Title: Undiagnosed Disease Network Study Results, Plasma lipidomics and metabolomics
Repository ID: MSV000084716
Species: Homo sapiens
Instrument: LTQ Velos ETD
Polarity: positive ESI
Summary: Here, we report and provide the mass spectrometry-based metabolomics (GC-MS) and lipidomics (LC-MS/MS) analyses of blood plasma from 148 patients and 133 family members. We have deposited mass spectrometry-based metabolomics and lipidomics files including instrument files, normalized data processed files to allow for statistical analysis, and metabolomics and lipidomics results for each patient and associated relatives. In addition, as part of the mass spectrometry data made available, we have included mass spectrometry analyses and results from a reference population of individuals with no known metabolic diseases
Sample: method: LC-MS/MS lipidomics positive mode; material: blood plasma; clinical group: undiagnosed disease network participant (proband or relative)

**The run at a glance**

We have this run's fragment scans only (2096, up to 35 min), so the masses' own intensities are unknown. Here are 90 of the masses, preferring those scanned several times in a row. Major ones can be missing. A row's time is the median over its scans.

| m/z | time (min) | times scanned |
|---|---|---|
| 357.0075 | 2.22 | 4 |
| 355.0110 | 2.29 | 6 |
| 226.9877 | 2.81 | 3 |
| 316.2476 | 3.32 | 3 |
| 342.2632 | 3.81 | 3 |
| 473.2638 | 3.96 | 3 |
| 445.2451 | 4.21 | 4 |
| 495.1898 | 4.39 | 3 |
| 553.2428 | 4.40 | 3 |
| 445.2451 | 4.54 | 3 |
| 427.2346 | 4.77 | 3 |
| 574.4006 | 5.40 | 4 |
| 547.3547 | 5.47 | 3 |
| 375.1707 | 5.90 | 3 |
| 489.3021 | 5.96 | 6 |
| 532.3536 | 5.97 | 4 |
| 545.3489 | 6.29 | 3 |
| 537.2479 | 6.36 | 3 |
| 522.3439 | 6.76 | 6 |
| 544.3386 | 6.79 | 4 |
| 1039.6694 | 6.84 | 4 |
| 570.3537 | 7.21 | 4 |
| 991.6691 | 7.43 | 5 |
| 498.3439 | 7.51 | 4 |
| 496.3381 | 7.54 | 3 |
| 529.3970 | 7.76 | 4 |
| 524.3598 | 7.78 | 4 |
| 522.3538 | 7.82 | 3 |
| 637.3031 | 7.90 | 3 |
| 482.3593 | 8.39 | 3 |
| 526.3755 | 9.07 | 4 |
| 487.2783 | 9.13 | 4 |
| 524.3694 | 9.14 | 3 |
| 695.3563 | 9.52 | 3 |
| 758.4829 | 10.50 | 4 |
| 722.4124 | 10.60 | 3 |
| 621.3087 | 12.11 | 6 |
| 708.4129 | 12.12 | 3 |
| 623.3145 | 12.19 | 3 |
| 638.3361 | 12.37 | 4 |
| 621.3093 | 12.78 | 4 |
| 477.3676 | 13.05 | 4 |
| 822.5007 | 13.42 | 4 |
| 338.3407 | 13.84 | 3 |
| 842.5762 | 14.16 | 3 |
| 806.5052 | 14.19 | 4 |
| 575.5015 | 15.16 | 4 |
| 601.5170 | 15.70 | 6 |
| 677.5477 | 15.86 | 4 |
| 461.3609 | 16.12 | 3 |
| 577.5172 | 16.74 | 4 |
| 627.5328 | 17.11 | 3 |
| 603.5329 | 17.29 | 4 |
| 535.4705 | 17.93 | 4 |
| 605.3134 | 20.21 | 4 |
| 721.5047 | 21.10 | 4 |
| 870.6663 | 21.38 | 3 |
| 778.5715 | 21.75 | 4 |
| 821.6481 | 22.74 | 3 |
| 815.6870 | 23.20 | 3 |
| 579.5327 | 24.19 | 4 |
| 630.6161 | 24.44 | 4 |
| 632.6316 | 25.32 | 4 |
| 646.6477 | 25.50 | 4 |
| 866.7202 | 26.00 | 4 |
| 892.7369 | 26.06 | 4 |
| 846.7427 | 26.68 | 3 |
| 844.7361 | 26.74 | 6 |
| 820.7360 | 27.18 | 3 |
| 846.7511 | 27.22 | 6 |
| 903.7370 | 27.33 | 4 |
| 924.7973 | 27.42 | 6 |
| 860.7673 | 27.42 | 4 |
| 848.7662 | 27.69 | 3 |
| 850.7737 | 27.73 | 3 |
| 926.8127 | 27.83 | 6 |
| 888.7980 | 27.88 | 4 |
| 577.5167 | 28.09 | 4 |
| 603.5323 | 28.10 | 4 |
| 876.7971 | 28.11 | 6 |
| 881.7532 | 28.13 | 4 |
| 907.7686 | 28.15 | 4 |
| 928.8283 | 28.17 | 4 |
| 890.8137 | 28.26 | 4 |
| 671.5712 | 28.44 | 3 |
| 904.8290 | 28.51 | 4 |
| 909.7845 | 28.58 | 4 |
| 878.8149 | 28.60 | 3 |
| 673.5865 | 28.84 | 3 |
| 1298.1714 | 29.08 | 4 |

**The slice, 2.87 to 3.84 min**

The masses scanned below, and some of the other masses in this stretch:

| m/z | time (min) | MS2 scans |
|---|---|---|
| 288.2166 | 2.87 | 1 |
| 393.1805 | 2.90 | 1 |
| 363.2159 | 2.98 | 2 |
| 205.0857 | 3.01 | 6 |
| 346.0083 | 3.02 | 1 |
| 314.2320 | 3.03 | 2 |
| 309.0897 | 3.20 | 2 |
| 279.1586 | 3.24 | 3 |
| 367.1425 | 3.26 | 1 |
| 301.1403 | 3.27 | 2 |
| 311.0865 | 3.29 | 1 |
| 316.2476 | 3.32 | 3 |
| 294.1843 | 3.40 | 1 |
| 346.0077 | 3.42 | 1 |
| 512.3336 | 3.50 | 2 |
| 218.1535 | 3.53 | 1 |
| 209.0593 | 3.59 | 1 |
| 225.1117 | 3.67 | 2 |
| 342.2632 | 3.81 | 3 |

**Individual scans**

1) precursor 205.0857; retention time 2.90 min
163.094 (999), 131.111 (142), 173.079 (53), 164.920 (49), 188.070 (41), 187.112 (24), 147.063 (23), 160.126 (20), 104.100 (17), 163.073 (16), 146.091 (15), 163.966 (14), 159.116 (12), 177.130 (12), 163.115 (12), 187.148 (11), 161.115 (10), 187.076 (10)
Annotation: Ion formula probably C12H13O3+. This scan alone may not settle the call. Some main peaks are unassigned, so the spectrum may be mixed.

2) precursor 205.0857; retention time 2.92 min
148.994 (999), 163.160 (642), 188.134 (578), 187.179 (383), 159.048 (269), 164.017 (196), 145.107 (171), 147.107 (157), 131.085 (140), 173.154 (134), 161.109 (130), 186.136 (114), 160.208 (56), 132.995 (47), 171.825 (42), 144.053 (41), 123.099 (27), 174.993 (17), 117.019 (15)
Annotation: Ion formula probably C12H13O3+. This scan alone may not settle the call. Some main peaks are unassigned, so the spectrum may be mixed.

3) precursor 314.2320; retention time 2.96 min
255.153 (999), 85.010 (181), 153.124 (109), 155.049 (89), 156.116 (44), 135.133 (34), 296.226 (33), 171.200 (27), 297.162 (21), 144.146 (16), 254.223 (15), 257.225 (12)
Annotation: Ion formula probably C17H32NO4+. This scan alone may not settle the call. Some main peaks are unassigned, so the spectrum may be mixed.

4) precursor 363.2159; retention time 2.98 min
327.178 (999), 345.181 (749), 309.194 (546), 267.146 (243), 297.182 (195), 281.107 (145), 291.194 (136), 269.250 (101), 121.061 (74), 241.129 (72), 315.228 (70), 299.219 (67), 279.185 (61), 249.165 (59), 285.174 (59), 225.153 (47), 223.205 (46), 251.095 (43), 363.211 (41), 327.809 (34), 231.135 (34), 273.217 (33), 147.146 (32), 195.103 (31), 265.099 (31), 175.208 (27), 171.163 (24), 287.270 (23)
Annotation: Ion formula C21H31O5+; adduct and structure open. This scan alone may not settle the call. Some main peaks are unassigned, so the spectrum may be mixed.

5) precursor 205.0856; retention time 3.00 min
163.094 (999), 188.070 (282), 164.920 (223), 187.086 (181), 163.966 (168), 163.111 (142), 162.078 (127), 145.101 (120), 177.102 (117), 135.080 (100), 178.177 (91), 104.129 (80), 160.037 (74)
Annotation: Ion formula probably C12H13O3+. This scan alone may not settle the call.

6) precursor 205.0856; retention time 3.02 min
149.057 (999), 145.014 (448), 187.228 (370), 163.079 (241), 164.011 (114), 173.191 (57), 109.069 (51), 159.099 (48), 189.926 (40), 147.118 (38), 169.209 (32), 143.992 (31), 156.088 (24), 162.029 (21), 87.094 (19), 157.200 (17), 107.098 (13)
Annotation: Ion formula probably C12H13O3+. This scan alone may not settle the call. Some main peaks are unassigned, so the spectrum may be mixed.

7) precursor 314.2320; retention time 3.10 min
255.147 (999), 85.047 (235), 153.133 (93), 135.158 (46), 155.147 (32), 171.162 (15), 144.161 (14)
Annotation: Ion formula probably C17H32NO4+. This scan alone may not settle the call.

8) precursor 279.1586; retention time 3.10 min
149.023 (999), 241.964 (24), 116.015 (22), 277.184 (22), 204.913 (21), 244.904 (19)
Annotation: Ion C16H23O4+, likely [M+H]+ of C16H22O4; structure open.
Peak formulas, by exact mass: 149.023 = C8H5O3+
Candidates for C16H22O4 [M+H]+, with the chance of each: Dibutyl phthalate, CCCCOC(=O)c1ccccc1C(=O)OCCCC, p=0.29 | Diisobutyl phthalate, CC(C)COC(=O)c1ccccc1C(=O)OCC(C)C, p=0.06 | Octyl hydrogen phthalate, CCCCCCCCOC(=O)c1ccccc1C(=O)O, p=0.05 | none of these, p=0.60

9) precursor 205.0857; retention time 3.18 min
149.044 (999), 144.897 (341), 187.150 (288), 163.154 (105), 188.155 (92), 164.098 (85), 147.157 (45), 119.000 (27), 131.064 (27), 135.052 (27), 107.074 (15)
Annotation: Ion formula probably C12H13O3+. This scan alone may not settle the call. Some main peaks are unassigned, so the spectrum may be mixed.

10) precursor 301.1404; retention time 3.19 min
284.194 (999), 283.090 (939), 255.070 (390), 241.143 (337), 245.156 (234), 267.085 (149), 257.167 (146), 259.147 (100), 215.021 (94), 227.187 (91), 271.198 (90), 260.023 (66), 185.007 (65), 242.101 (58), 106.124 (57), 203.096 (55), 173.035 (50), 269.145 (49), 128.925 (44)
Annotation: Ion formula C16H22NaO4+; adduct and structure open. This ion alone may not settle the call.

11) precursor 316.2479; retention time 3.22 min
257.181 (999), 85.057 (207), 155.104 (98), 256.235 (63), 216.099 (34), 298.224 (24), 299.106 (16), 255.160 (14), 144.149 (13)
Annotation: Ion formula probably C17H34NO4+. This scan alone may not settle the call. Some main peaks are unassigned, so the spectrum may be mixed.

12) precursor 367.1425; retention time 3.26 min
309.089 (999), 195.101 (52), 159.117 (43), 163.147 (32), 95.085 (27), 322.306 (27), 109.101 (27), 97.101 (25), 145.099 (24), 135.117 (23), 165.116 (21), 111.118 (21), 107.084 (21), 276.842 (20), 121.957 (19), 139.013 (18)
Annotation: Ranked ion formulas (unconfirmed): C16H23N4O4S+, score 0.25. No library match.

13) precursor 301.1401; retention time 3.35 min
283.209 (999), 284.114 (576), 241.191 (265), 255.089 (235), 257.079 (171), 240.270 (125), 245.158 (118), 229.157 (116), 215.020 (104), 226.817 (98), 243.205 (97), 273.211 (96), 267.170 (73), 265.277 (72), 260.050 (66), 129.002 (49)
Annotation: Ion formula C16H22NaO4+; adduct and structure open. This ion alone may not settle the call.

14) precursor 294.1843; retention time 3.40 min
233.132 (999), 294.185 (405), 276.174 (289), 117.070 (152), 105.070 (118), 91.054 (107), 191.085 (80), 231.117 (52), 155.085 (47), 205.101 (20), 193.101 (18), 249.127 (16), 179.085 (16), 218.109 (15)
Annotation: Likely Amitriptylinoxide, C[N+](C)([O-])CCC=C1c2ccccc2CCc2ccccc21 (C20H23NO, [M+H]+). Class: Dibenzocycloheptenes.
Peak formulas, by exact mass: 294.185 = C20H24NO+ precursor | 276.174 = C20H22N+ | 233.132 = C18H17+ from *CCC=C1c2ccccc2CCc2ccccc21 | 231.117 = C18H15+ | 191.085 = C15H11+ | 155.085 = C12H11+ | 117.070 = C9H9+ | 105.070 = C8H9+ | 91.054 = C7H7+ benzyl/tropylium
Candidates for C20H23NO [M+H]+, with the chance of each: Amitriptylinoxide, C[N+](C)([O-])CCC=C1c2ccccc2CCc2ccccc21, p=0.79 | none of these, p=0.21

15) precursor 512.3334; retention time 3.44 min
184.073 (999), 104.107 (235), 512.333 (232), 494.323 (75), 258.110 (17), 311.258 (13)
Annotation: A weak lead: LPC 16:0;O, C24H50NO8P, [M+H]+.
Peak formulas, by exact mass: 512.333 = C24H51NO8P+ precursor | 494.323 = C24H49NO7P+ | 184.073 = C5H15NO4P+ | 104.107 = C5H14NO+

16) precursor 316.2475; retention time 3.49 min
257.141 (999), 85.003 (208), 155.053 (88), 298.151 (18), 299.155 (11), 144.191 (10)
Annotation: Ion formula C17H34NO4+; adduct and structure open. This scan alone may not settle the call. Some main peaks are unassigned, so the spectrum may be mixed.

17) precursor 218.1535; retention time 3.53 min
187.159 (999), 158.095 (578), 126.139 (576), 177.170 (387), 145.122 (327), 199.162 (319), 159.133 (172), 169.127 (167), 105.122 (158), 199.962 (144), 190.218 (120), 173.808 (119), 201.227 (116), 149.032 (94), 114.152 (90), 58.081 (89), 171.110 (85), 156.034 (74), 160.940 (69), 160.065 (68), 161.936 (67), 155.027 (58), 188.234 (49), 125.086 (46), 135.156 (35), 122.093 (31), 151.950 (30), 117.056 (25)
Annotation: Ion formula probably C14H20NO+. Some main peaks are unassigned, so the spectrum may be mixed.

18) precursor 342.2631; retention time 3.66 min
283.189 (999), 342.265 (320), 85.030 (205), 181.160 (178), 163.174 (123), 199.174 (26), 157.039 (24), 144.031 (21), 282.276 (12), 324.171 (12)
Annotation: Ion formula probably C19H36NO4+. This scan alone may not settle the call.
Peak formulas, by exact mass: 342.265 = C19H36NO4+ precursor | 283.189 = C16H27O4+

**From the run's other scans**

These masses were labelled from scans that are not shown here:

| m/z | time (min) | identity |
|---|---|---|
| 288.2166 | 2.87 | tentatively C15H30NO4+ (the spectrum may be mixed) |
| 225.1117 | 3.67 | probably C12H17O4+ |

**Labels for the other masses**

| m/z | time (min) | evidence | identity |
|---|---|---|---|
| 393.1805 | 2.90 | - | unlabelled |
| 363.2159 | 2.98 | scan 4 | probably C21H31O5+ (the spectrum may be mixed) |
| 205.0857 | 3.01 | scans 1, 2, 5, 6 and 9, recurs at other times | tentatively C12H13O3+ (the spectrum may be mixed) (perhaps background, or a peak's tail) |
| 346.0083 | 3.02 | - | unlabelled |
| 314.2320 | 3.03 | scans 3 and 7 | tentatively C17H32NO4+ (the spectrum may be mixed) |
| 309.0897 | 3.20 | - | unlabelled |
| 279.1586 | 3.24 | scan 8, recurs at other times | probably C16H22O4 [M+H]+ (perhaps background, or a peak's tail) |
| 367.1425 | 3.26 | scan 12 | unlabelled |
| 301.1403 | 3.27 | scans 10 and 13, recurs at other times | probably C16H22NaO4+ (perhaps background, or a peak's tail) |
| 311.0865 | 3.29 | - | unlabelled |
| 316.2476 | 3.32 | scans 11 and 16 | tentatively C17H34NO4+ (the spectrum may be mixed) |
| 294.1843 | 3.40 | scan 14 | likely Amitriptylinoxide, C20H23NO [M+H]+ |
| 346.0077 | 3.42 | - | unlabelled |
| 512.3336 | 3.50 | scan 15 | tentatively LPC 16:0;O, C24H50NO8P [M+H]+ |
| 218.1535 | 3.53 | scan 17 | tentatively C14H20NO+ (the spectrum may be mixed) |
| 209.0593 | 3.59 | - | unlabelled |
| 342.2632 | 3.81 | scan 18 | tentatively C19H36NO4+ |